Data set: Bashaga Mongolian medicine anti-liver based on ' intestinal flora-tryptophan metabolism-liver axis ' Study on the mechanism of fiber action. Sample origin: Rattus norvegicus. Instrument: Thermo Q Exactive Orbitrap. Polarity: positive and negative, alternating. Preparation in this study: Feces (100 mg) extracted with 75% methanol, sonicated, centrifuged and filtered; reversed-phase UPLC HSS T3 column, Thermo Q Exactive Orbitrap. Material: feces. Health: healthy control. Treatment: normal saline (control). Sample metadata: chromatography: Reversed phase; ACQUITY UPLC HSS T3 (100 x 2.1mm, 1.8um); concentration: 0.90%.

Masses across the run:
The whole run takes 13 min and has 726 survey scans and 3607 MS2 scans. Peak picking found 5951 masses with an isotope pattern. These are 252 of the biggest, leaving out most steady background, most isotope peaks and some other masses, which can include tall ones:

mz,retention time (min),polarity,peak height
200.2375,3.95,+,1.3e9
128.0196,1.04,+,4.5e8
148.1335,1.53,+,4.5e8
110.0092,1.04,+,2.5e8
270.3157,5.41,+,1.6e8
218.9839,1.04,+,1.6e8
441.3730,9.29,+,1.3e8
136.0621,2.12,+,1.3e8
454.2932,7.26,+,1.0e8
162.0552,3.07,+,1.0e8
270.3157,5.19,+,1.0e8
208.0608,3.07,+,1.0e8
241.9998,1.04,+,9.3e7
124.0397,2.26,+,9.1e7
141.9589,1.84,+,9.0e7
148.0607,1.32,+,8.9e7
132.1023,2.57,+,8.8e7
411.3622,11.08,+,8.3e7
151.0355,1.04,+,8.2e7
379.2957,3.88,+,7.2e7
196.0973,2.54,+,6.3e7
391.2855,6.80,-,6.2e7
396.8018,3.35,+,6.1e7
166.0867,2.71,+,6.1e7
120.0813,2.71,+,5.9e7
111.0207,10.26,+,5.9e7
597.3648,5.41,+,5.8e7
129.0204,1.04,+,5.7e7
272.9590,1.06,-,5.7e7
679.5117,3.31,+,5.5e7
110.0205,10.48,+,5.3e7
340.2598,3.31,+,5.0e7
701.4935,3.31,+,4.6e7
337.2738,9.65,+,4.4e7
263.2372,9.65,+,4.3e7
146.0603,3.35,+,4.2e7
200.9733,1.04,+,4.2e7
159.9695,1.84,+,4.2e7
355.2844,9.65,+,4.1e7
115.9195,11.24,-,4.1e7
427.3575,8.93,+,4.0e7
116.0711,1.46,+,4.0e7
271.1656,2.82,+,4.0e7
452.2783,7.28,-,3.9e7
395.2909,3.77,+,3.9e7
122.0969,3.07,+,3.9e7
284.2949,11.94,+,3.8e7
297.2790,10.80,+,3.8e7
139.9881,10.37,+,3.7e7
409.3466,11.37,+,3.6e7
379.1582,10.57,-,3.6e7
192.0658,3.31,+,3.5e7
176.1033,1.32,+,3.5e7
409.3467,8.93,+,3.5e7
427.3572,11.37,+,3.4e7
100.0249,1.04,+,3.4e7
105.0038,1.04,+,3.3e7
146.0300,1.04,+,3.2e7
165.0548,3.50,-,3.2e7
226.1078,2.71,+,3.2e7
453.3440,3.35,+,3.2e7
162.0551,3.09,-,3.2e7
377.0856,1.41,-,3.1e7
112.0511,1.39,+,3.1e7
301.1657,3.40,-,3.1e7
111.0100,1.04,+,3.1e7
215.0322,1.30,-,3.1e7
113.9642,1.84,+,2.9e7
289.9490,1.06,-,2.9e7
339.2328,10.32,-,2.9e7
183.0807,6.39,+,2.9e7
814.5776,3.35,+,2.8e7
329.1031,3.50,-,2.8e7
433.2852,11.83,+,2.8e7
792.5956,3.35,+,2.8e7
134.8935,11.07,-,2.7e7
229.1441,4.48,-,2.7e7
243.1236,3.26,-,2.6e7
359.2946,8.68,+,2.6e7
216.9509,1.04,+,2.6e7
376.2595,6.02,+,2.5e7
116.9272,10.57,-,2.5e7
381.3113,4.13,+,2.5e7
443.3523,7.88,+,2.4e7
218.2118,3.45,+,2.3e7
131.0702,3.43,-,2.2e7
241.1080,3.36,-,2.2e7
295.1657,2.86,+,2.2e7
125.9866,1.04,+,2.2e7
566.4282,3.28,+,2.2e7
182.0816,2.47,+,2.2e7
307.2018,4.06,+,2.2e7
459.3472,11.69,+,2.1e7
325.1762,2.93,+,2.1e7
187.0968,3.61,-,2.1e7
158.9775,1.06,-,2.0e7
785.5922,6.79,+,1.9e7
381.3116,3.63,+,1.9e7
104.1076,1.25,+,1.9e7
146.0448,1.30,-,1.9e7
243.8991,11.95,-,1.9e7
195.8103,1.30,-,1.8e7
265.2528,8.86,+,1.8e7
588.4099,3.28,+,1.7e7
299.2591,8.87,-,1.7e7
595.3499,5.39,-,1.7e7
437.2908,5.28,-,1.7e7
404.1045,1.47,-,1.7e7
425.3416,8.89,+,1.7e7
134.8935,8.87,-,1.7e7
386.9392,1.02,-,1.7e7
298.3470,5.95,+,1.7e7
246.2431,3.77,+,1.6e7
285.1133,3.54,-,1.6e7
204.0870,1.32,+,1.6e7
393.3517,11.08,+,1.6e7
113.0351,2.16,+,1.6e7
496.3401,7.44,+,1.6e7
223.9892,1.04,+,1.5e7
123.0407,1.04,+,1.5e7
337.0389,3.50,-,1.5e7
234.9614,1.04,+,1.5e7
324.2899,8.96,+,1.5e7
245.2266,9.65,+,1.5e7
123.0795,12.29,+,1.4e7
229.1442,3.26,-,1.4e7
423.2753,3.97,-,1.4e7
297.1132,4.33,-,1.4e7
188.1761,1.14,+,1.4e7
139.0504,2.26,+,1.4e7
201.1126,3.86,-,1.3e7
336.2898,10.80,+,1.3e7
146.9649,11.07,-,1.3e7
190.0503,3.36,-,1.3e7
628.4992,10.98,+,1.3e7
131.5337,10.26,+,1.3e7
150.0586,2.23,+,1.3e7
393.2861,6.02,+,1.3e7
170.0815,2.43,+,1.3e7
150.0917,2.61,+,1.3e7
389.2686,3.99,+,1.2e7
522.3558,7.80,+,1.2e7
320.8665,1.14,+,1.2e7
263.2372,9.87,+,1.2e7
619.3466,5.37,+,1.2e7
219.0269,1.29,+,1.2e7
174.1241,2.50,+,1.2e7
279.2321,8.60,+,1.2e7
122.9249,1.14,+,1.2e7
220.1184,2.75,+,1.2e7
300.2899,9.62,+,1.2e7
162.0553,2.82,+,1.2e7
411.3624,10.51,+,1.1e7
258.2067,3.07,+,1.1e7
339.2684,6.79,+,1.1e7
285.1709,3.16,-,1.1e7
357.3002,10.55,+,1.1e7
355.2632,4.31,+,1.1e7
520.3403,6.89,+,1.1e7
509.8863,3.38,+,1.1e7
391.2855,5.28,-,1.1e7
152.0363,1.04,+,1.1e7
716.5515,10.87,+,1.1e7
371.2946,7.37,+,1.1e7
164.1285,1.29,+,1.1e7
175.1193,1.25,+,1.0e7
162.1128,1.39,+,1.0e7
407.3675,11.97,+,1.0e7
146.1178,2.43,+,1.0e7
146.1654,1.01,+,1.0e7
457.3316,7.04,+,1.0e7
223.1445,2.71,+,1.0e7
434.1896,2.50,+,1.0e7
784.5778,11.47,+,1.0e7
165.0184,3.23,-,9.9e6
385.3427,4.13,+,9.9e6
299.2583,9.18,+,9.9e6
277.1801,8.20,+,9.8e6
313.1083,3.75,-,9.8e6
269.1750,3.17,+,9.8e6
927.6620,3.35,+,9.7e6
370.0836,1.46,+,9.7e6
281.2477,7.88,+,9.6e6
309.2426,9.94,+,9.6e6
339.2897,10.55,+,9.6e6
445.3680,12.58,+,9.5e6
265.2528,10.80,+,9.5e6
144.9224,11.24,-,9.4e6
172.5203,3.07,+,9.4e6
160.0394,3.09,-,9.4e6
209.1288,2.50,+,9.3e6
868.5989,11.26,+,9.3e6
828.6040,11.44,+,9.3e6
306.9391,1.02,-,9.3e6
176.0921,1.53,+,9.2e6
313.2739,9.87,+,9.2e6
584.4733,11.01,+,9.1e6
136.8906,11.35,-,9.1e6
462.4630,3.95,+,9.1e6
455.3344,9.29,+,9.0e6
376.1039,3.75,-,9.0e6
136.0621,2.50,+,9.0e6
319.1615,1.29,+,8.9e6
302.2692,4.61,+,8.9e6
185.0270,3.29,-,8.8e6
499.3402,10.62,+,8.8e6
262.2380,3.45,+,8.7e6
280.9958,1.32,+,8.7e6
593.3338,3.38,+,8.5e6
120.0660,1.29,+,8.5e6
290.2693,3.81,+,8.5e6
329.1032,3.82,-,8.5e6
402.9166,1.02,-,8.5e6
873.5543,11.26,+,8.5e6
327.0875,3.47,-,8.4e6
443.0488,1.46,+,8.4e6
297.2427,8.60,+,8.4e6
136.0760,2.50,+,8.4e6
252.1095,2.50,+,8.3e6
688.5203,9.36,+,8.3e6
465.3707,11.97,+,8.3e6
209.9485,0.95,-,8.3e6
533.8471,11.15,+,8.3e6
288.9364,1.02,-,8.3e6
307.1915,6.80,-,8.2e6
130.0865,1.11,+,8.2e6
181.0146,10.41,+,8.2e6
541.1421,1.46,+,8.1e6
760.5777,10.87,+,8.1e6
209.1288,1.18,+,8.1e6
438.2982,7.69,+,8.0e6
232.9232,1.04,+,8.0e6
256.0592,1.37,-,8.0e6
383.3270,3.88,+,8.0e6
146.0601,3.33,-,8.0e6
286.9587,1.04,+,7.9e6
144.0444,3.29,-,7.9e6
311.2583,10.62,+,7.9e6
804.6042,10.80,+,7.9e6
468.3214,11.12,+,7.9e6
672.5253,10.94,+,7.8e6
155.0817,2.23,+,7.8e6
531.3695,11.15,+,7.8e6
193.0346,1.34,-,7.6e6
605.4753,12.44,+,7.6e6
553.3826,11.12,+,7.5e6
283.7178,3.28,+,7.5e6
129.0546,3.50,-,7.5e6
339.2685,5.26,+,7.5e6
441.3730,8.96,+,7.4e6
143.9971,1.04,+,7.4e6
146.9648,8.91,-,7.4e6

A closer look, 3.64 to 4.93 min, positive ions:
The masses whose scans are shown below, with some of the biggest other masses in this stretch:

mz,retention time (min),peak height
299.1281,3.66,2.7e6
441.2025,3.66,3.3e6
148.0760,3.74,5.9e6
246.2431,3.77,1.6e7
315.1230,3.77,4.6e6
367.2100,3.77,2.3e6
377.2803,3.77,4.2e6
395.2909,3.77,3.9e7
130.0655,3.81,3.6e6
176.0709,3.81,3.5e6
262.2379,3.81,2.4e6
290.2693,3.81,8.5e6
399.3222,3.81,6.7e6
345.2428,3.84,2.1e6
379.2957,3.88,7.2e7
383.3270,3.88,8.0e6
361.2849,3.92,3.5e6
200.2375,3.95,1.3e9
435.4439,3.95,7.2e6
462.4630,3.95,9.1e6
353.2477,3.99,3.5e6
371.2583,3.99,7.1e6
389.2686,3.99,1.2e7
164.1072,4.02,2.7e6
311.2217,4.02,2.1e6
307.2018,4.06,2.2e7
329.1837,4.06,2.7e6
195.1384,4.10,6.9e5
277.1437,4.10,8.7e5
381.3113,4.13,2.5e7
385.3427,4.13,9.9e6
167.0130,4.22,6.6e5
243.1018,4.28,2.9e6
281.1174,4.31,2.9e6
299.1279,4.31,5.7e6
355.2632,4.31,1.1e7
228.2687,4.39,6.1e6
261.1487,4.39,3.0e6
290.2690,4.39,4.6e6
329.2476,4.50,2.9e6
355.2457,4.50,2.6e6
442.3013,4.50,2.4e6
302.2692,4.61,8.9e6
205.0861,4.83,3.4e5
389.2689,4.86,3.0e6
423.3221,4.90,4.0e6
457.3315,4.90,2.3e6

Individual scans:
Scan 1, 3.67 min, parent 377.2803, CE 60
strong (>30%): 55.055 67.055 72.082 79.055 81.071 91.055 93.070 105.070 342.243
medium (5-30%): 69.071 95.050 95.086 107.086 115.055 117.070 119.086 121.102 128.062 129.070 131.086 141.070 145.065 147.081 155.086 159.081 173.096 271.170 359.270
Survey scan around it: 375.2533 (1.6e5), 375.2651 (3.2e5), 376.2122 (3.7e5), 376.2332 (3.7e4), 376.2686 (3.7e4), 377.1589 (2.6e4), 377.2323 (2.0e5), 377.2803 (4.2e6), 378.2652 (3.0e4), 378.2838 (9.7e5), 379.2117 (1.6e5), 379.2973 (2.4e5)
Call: Tentative composition C22H37N2O3+.
Annotated peaks: 173.096: C12H13O+; 159.081: C11H11O+; 155.086: C12H11+; 147.081: C10H11O+; 145.065: C10H9O+; 141.070: C11H9+; 131.086: C10H11+; 129.070: C10H9+; 128.062: C10H8+•; 121.102: C9H13+; 119.086: C9H11+; 117.070: C9H9+; 115.055: C9H7+; 107.086: C8H11+; 105.070: C8H9+; 95.086: C7H11+; 95.050: C6H7O+; 93.070: C7H9+; 91.055: C7H7+; 81.071: C6H9+; 79.055: C6H7+; 72.082: C4H10N+; 69.071: C5H9+; 67.055: C5H7+; 55.055: C4H7+

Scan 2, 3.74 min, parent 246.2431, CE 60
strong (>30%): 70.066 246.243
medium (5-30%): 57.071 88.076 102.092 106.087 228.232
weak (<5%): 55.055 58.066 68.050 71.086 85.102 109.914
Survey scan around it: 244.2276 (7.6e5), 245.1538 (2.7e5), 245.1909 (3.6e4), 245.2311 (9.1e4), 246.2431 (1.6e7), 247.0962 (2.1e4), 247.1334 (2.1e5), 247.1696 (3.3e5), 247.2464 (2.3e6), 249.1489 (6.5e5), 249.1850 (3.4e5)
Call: The ion is C14H32NO2+.
Annotated peaks: 246.243: C14H32NO2+ precursor; 71.086: C5H11+; 57.071: C4H9+; 55.055: C4H7+

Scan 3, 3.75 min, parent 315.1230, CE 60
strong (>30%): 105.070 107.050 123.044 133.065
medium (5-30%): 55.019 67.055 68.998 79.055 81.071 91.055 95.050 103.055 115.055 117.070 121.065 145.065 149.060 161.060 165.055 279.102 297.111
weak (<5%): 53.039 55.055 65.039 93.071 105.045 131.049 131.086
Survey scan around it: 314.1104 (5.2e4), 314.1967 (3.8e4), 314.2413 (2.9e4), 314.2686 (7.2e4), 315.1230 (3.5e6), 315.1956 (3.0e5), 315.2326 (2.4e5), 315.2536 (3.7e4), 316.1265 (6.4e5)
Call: Likely formula C18H18O5 ([M+H]+, ion C18H19O5+).
Chance of each structure for C18H18O5 [M+H]+: 5-Hydroxyenterolactone, O=C1OCC(Cc2cccc(O)c2)C1Cc1cc(O)cc(O)c1, p=0.15; O=C1OCC(C(O)c2cccc(O)c2)C1Cc1cccc(O)c1, p=0.05; 6-Hydroxyenterolactone, O=C1OCC(Cc2cccc(O)c2)C1Cc1cc(O)ccc1O, p=0.04; 2-Hydroxyenterolactone, O=C1OCC(Cc2cccc(O)c2)C1Cc1cccc(O)c1O, p=0.03; something else, p=0.73
Annotated peaks: 165.055: C9H9O3+; 161.060: C10H9O2+; 149.060: C9H9O2+; 145.065: C10H9O+; 133.065: C9H9O+; 123.044: C7H7O2+; 121.065: C8H9O+; 117.070: C9H9+; 115.055: C9H7+; 107.050: C7H7O+; 105.070: C8H9+; 103.055: C8H7+; 95.050: C6H7O+; 91.055: C7H7+; 81.071: C6H9+; 79.055: C6H7+; 68.998: C3HO2+; 67.055: C5H7+; 55.019: C3H3O+

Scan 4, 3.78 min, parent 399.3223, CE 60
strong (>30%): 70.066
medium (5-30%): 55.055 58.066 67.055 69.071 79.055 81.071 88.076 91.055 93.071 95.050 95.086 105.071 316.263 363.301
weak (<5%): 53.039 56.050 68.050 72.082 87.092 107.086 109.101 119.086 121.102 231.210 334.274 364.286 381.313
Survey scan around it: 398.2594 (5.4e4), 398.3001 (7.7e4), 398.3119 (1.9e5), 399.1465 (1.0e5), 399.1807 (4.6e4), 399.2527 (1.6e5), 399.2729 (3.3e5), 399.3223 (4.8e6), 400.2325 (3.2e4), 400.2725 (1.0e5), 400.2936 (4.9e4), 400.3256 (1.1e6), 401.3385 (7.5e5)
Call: Likely formula C22H42N2O4 ([M+H]+, ion C22H43N2O4+).
Annotated peaks: 107.086: C8H11+; 105.071: C8H9+; 95.086: C7H11+; 95.050: C6H7O+; 93.071: C7H9+; 91.055: C7H7+; 88.076: C4H10NO+; 81.071: C6H9+; 79.055: C6H7+; 72.082: C4H10N+; 70.066: C4H8N+; 69.071: C5H9+; 67.055: C5H7+; 58.066: C3H8N+; 55.055: C4H7+

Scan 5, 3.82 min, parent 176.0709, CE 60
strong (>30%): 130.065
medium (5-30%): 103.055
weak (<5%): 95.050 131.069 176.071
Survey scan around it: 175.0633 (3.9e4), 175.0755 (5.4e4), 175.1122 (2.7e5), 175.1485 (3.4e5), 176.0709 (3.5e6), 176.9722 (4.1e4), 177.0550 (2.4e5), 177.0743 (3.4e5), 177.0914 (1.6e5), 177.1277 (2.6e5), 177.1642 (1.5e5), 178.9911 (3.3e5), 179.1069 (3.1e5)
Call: Likely formula C10H9NO2 ([M+H]+, ion C10H10NO2+).
Chance of each structure for C10H9NO2 [M+H]+: Indole-3-acetic acid, O=C(O)Cc1c[nH]c2ccccc12, p=0.23; 3,4-dihydroisoquinoline-1-carboxylic acid, O=C(O)C1=NCCc2ccccc21, p=0.04; something else, p=0.73
Annotated peaks: 176.071: C10H10NO2+ precursor; 130.065: C9H8N+; 103.055: C8H7+

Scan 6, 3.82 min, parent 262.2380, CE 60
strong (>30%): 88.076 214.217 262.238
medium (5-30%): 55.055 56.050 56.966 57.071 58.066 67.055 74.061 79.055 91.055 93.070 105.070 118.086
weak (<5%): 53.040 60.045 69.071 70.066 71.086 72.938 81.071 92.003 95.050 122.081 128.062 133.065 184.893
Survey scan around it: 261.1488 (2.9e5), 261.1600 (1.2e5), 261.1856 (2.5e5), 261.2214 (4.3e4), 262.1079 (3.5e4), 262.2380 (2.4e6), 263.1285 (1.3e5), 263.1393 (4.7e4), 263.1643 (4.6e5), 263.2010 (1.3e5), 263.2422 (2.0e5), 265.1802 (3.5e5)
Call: [M+H]+ of C14H31NO3; best candidate, uncertain: 2-[2-(2-hydroxyethoxy)ethyl-octylamino]ethanol, CCCCCCCCN(CCO)CCOCCO. This scan alone may not settle the call.
Chance of each structure for C14H31NO3 [M+H]+: 2-[2-(2-hydroxyethoxy)ethyl-octylamino]ethanol, CCCCCCCCN(CCO)CCOCCO, p=0.64; something else, p=0.36
Annotated peaks: 262.238: C14H32NO3+ precursor; 214.217: C13H28NO+; 122.081: C4H12NO3+; 118.086: C5H12NO2+; 105.070: C8H9+; 95.050: C6H7O+; 93.070: C7H9+; 91.055: C7H7+; 88.076: C4H10NO+; 81.071: C6H9+; 79.055: C6H7+; 74.061: C3H8NO+; 71.086: C5H11+; 69.071: C5H9+; 67.055: C5H7+; 58.066: C3H8N+; 57.071: C4H9+; 56.050: C3H6N+; 55.055: C4H7+

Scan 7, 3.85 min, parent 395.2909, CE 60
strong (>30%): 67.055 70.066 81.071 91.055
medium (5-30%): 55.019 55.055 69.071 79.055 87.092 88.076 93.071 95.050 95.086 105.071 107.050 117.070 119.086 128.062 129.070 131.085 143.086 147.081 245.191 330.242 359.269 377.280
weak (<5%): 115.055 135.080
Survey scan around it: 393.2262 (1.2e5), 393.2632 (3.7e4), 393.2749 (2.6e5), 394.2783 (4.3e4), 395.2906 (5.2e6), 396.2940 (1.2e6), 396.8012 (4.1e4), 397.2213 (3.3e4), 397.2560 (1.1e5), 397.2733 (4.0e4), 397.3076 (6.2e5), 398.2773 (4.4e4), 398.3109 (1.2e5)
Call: Tentative composition C22H39N2O4+.
Annotated peaks: 245.191: C17H25O+; 147.081: C10H11O+; 143.086: C11H11+; 135.080: C9H11O+; 131.085: C10H11+; 129.070: C10H9+; 119.086: C9H11+; 117.070: C9H9+; 107.050: C7H7O+; 105.071: C8H9+; 95.086: C7H11+; 95.050: C6H7O+; 93.071: C7H9+; 91.055: C7H7+; 88.076: C4H10NO+; 87.092: C4H11N2+; 81.071: C6H9+; 79.055: C6H7+; 70.066: C4H8N+; 69.071: C5H9+; 67.055: C5H7+; 55.055: C4H7+; 55.019: C3H3O+

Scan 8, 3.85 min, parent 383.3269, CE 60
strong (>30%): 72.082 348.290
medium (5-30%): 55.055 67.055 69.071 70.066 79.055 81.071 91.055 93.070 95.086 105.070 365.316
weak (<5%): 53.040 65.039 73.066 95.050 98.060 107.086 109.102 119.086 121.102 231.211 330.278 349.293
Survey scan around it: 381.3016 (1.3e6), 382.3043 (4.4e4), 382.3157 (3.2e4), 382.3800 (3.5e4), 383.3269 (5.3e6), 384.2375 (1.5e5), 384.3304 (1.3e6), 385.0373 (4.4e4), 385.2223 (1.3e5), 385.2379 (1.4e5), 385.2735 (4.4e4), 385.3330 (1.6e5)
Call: Likely formula C22H42N2O3 ([M+H]+, ion C22H43N2O3+).
Annotated peaks: 105.070: C8H9+; 95.086: C7H11+; 95.050: C6H7O+; 93.070: C7H9+; 91.055: C7H7+; 81.071: C6H9+; 79.055: C6H7+; 72.082: C4H10N+; 70.066: C4H8N+; 69.071: C5H9+; 67.055: C5H7+; 55.055: C4H7+

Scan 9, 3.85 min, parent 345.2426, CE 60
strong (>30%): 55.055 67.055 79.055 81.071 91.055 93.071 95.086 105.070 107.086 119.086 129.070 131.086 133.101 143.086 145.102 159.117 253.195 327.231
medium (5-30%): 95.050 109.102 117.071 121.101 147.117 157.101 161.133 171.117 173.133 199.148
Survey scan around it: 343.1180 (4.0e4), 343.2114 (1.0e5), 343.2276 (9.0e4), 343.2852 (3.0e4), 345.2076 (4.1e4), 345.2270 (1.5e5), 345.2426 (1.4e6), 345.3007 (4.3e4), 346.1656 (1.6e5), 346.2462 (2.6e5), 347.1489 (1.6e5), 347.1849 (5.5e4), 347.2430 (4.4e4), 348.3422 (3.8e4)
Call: The ion is C22H33O3+.
Annotated peaks: 173.133: C13H17+; 171.117: C13H15+; 161.133: C12H17+; 159.117: C12H15+; 157.101: C12H13+; 147.117: C11H15+; 145.102: C11H13+; 143.086: C11H11+; 133.101: C10H13+; 131.086: C10H11+; 129.070: C10H9+; 121.101: C9H13+; 119.086: C9H11+; 117.071: C9H9+; 109.102: C8H13+; 107.086: C8H11+; 105.070: C8H9+; 95.086: C7H11+; 95.050: C6H7O+; 93.071: C7H9+; 91.055: C7H7+; 81.071: C6H9+; 79.055: C6H7+; 67.055: C5H7+; 55.055: C4H7+

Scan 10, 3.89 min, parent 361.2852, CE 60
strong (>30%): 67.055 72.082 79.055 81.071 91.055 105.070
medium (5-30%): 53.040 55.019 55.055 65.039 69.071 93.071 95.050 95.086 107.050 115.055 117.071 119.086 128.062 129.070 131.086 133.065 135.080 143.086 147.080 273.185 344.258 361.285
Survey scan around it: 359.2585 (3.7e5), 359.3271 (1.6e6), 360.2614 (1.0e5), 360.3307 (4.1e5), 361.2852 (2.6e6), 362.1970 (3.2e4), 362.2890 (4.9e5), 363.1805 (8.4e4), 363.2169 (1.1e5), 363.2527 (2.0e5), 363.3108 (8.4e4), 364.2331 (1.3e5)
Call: Likely formula C22H36N2O2 ([M+H]+, ion C22H37N2O2+).
Annotated peaks: 361.285: C22H37N2O2+ precursor; 143.086: C11H11+; 135.080: C9H11O+; 133.065: C9H9O+; 131.086: C10H11+; 129.070: C10H9+; 128.062: C10H8+•; 119.086: C9H11+; 117.071: C9H9+; 115.055: C9H7+; 107.050: C7H7O+; 105.070: C8H9+; 95.086: C7H11+; 95.050: C6H7O+; 93.071: C7H9+; 91.055: C7H7+; 81.071: C6H9+; 79.055: C6H7+; 72.082: C4H10N+; 69.071: C5H9+; 67.055: C5H7+; 65.039: C5H5+; 55.055: C4H7+; 55.019: C3H3O+; 53.040: C4H5+

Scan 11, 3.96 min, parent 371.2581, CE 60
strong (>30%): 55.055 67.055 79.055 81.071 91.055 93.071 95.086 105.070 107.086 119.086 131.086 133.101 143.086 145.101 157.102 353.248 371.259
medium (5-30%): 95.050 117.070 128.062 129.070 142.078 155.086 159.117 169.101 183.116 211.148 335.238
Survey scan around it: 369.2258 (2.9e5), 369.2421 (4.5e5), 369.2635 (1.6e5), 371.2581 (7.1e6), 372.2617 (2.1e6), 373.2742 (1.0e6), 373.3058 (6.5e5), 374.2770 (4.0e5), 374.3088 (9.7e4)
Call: The ion is C24H35O3+.
Annotated peaks: 371.259: C24H35O3+ precursor; 335.238: C24H31O+; 169.101: C13H13+; 159.117: C12H15+; 157.102: C12H13+; 155.086: C12H11+; 145.101: C11H13+; 143.086: C11H11+; 142.078: C11H10+•; 133.101: C10H13+; 131.086: C10H11+; 129.070: C10H9+; 128.062: C10H8+•; 119.086: C9H11+; 117.070: C9H9+; 107.086: C8H11+; 105.070: C8H9+; 95.086: C7H11+; 95.050: C6H7O+; 93.071: C7H9+; 91.055: C7H7+; 81.071: C6H9+; 79.055: C6H7+; 67.055: C5H7+; 55.055: C4H7+

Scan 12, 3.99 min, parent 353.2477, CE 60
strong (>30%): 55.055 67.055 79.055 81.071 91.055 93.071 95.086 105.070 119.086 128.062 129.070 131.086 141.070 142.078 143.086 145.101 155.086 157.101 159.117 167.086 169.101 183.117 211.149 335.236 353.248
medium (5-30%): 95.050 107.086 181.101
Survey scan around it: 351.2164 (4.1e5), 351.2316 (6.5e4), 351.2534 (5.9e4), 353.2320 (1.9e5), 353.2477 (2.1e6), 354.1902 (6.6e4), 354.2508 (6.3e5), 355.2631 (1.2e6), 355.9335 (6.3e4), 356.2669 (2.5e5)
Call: The ion is C24H33O2+.
Annotated peaks: 353.248: C24H33O2+ precursor; 211.149: C16H19+; 169.101: C13H13+; 167.086: C13H11+; 159.117: C12H15+; 157.101: C12H13+; 155.086: C12H11+; 145.101: C11H13+; 143.086: C11H11+; 142.078: C11H10+•; 141.070: C11H9+; 131.086: C10H11+; 129.070: C10H9+; 128.062: C10H8+•; 119.086: C9H11+; 107.086: C8H11+; 105.070: C8H9+; 95.086: C7H11+; 95.050: C6H7O+; 93.071: C7H9+; 91.055: C7H7+; 81.071: C6H9+; 79.055: C6H7+; 67.055: C5H7+; 55.055: C4H7+

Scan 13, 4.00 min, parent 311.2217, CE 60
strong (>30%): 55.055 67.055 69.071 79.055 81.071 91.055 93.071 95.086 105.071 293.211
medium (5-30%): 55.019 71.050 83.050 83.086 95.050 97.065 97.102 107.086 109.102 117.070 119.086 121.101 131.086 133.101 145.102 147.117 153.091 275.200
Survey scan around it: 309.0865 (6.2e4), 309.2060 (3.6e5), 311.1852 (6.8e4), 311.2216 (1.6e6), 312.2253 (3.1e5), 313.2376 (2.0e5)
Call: The ion is C18H31O4+.
Chance of each structure for C18H30O4 [M+H]+: Sterebin A, CC(=O)C=CC1C(C)(O)C(O)C(O)C2C(C)(C)CCCC21C, p=0.24; something else, p=0.76
Annotated peaks: 153.091: C9H13O2+; 147.117: C11H15+; 145.102: C11H13+; 133.101: C10H13+; 131.086: C10H11+; 121.101: C9H13+; 119.086: C9H11+; 117.070: C9H9+; 109.102: C8H13+; 107.086: C8H11+; 105.071: C8H9+; 97.102: C7H13+; 97.065: C6H9O+; 95.086: C7H11+; 95.050: C6H7O+; 93.071: C7H9+; 91.055: C7H7+; 83.086: C6H11+; 83.050: C5H7O+; 81.071: C6H9+; 79.055: C6H7+; 71.050: C4H7O+; 69.071: C5H9+; 67.055: C5H7+; 55.055: C4H7+; 55.019: C3H3O+

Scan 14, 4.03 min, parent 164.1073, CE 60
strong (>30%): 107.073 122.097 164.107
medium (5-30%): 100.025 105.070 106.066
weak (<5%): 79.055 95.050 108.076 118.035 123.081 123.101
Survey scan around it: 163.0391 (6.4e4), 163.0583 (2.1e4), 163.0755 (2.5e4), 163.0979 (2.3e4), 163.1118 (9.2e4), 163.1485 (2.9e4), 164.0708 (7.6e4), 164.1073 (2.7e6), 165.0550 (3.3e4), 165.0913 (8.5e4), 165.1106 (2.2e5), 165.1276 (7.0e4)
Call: Likely formula C10H13NO ([M+H]+, ion C10H14NO+). Class: Benzene and substituted derivatives.
Chance of each structure for C10H13NO [M+H]+: N-(2,4-Dimethylphenyl)acetamide, CC(=O)Nc1ccc(C)cc1C, p=0.05; N-(5-methyl-3-methylidenecyclohexa-1,5-dien-1-yl)acetamide, C=C1C=C(NC(C)=O)C=C(C)C1, p=0.05; N-(3,4-dimethylphenyl)acetamide, CC(=O)Nc1ccc(C)c(C)c1, p=0.03; something else, p=0.87
Annotated peaks: 164.107: C10H14NO+ precursor; 122.097: C8H12N+; 107.073: C7H9N+•; 106.066: C7H8N+; 105.070: C8H9+

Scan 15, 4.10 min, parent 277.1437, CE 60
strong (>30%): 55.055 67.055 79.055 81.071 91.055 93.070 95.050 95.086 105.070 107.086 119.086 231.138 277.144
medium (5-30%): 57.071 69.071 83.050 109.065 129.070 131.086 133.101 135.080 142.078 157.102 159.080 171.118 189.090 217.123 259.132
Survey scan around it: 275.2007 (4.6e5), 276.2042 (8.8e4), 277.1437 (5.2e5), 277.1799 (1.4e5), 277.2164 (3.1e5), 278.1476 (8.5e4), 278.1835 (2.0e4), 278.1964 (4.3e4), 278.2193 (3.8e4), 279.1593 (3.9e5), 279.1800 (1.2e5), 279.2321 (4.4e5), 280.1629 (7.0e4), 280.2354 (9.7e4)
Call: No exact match. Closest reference: 12,15-dihydroxy-7-methyl-8-oxabicyclo[11.3.0]hexadeca-2,10-dien-9-one, CC1CCCC=CC2CC(O)CC2C(O)C=CC(=O)O1 ([M+H-H2O]+ 263.1642), shifted by +13.9793 (+O -H2). 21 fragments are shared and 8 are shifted. Ion formula C16H21O4+. The link is tentative.
Annotated peaks: 277.144: C16H21O4+ precursor; 171.118: C13H15+; 159.080: C11H11O+; 157.102: C12H13+; 135.080: C9H11O+; 133.101: C10H13+; 131.086: C10H11+; 129.070: C10H9+; 119.086: C9H11+; 109.065: C7H9O+; 107.086: C8H11+; 105.070: C8H9+; 95.086: C7H11+; 95.050: C6H7O+; 93.070: C7H9+; 91.055: C7H7+; 83.050: C5H7O+; 81.071: C6H9+; 79.055: C6H7+; 69.071: C5H9+; 67.055: C5H7+; 55.055: C4H7+

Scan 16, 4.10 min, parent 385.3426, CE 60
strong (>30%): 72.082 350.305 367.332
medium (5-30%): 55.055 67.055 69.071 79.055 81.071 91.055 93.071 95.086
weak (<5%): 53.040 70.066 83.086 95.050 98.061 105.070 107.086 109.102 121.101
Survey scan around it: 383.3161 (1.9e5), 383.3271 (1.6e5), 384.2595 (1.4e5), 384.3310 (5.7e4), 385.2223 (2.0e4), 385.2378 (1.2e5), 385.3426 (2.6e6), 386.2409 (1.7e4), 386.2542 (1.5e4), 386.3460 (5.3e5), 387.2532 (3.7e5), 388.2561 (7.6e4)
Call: Likely formula C22H44N2O3 ([M+H]+, ion C22H45N2O3+).
Annotated peaks: 98.061: C5H8NO+; 95.086: C7H11+; 95.050: C6H7O+; 93.071: C7H9+; 91.055: C7H7+; 81.071: C6H9+; 79.055: C6H7+; 72.082: C4H10N+; 69.071: C5H9+; 67.055: C5H7+; 55.055: C4H7+

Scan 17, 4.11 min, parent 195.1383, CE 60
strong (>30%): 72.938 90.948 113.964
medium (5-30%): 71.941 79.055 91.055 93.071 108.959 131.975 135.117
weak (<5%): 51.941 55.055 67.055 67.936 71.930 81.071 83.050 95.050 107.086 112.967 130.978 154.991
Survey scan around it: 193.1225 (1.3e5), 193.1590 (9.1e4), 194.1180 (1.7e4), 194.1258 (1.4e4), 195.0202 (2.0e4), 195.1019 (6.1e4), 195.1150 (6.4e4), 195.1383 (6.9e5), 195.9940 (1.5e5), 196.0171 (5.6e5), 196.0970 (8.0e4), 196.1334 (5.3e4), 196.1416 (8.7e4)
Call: Tentative composition C12H19O2+. The call may need more than this one scan. Some main peaks are unassigned, so the spectrum may be mixed.

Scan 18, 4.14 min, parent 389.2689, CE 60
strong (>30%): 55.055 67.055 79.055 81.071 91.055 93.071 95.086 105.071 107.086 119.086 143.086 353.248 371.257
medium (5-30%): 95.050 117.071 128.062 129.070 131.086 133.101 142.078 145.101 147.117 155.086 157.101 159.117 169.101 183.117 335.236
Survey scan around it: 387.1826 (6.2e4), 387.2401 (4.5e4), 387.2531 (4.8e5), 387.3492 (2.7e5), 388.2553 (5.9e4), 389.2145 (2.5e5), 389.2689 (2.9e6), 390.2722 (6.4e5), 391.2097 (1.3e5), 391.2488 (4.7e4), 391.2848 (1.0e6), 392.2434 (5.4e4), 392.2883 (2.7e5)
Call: The ion is C24H37O4+.
Annotated peaks: 183.117: C14H15+; 169.101: C13H13+; 159.117: C12H15+; 157.101: C12H13+; 155.086: C12H11+; 147.117: C11H15+; 145.101: C11H13+; 143.086: C11H11+; 142.078: C11H10+•; 133.101: C10H13+; 131.086: C10H11+; 129.070: C10H9+; 128.062: C10H8+•; 119.086: C9H11+; 117.071: C9H9+; 107.086: C8H11+; 105.071: C8H9+; 95.086: C7H11+; 95.050: C6H7O+; 93.071: C7H9+; 91.055: C7H7+; 81.071: C6H9+; 79.055: C6H7+; 67.055: C5H7+; 55.055: C4H7+

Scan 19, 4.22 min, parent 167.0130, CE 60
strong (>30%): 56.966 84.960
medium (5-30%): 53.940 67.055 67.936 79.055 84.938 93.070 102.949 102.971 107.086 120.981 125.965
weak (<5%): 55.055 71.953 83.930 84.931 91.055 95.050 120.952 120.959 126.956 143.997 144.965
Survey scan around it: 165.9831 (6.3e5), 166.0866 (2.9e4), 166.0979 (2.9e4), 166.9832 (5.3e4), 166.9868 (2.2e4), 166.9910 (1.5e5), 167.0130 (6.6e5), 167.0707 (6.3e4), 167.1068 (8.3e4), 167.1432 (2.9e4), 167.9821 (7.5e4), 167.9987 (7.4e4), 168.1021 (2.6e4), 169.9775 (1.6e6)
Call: Likely calcium adduct ion: CaC5H7N2O2+.

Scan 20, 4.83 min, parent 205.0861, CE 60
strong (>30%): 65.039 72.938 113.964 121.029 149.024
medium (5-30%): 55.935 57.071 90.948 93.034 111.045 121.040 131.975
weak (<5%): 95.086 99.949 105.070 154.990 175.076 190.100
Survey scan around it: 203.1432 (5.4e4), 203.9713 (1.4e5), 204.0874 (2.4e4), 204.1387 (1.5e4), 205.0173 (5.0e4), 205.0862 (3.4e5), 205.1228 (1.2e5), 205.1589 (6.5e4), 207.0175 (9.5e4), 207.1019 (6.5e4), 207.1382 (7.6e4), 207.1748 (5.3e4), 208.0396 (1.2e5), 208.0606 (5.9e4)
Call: Likely Monobutyl phthalate, CCCCOC(=O)c1ccccc1C(=O)O or a close isomer (C12H14O4, [M+H-H2O]+). Some main peaks are unassigned, so the spectrum may be mixed.

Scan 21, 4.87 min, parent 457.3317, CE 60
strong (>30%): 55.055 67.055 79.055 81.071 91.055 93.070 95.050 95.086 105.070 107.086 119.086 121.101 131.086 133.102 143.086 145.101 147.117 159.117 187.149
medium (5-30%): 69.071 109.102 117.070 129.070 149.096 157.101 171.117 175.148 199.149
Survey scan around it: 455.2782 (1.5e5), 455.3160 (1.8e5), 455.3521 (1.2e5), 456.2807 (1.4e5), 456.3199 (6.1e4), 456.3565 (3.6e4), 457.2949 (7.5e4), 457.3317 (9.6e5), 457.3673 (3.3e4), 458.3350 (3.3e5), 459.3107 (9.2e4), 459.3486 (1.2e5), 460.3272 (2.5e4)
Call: Likely formula C29H44O4 ([M+H]+, ion C29H45O4+).
Chance of each structure for C29H44O4 [M+H]+: 30-Norhederagenin, C=C1CCC2(C(=O)O)CCC3(C)C(=CCC4C5(C)CCC(O)C(C)(CO)C5CCC43C)C2C1, p=0.09; CC1=C2C3=CCC4C5(C)CC(O)C(O)C(C)C5CCC4(C)C3(C)CCC2(C(=O)O)CCC1C, p=0.04; something else, p=0.87
Annotated peaks: 199.149: C15H19+; 187.149: C14H19+; 171.117: C13H15+; 159.117: C12H15+; 157.101: C12H13+; 147.117: C11H15+; 145.101: C11H13+; 143.086: C11H11+; 133.102: C10H13+; 131.086: C10H11+; 129.070: C10H9+; 121.101: C9H13+; 119.086: C9H11+; 117.070: C9H9+; 109.102: C8H13+; 107.086: C8H11+; 105.070: C8H9+; 95.086: C7H11+; 95.050: C6H7O+; 93.070: C7H9+; 91.055: C7H7+; 81.071: C6H9+; 79.055: C6H7+; 69.071: C5H9+; 67.055: C5H7+; 55.055: C4H7+

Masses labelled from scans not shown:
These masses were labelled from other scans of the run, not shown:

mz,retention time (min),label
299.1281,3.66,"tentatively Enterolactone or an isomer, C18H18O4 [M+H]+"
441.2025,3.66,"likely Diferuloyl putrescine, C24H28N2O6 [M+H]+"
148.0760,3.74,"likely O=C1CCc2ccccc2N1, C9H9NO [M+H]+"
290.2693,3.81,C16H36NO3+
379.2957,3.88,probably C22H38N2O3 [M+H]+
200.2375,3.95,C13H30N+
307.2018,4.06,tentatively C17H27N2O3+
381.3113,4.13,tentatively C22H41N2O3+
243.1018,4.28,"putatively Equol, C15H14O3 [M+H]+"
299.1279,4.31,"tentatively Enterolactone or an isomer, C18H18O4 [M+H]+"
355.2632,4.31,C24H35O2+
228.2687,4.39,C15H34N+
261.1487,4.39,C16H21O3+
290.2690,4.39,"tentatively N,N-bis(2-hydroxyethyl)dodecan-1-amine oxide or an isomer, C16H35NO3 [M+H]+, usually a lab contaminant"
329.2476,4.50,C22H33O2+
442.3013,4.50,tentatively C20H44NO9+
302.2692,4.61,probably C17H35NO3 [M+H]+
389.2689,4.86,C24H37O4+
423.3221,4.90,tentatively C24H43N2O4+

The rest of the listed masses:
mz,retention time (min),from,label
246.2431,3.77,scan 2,C14H32NO2+
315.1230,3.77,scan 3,probably C18H18O5 [M+H]+
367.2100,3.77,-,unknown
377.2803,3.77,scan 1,tentatively C22H37N2O3+
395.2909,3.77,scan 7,tentatively C22H39N2O4+
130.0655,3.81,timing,probably an in-source fragment of the molecule that gives 176.0709 (C10H9NO2)
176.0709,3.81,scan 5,probably C10H9NO2 [M+H]+
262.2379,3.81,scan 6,"tentatively 2-[2-(2-hydroxyethoxy)ethyl-octylamino]ethanol, C14H31NO3 [M+H]+, usually a lab contaminant"
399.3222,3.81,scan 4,probably C22H42N2O4 [M+H]+
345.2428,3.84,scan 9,C22H33O3+
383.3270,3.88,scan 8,probably C22H42N2O3 [M+H]+
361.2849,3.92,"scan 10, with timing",probably [M+H-H2O]+ of the molecule that gives 379.2957 (C22H38N2O3)
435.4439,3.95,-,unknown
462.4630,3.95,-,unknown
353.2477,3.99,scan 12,C24H33O2+
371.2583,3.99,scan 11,C24H35O3+
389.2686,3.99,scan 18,C24H37O4+
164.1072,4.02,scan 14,probably C10H13NO [M+H]+
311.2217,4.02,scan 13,C18H31O4+
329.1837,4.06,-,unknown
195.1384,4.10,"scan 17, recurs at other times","tentatively C12H19O2+ (the spectrum may be mixed) (perhaps background, or a peak's tail)"
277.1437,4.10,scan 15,C16H21O4+
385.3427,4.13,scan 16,probably C22H44N2O3 [M+H]+
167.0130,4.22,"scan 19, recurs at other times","probably a calcium adduct ion (perhaps background, or a peak's tail)"
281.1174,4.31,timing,probably [M+H-H2O]+ of the molecule that gives 299.1279 (tentatively Enterolactone or an isomer)
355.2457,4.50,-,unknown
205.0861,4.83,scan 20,"likely Monobutyl phthalate or an isomer, C12H14O4 [M+H-H2O]+ (the spectrum may be mixed), usually a lab contaminant"
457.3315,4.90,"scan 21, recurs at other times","probably C29H44O4 [M+H]+ (perhaps background, or a peak's tail)"

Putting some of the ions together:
- At 3.81 min, 2 masses probably come from one molecule, C10H9NO2: 176.0709 [M+H]+ and 130.0655 fragment.
- At 3.88 min, 2 masses probably come from one molecule, C22H38N2O3: 379.2957 [M+H]+ and 361.2849 [M+H-H2O]+.
- At 4.31 min, 2 masses probably come from one molecule, tentatively Enterolactone or an isomer (C18H18O4): 299.1279 [M+H]+ and 281.1174 [M+H-H2O]+.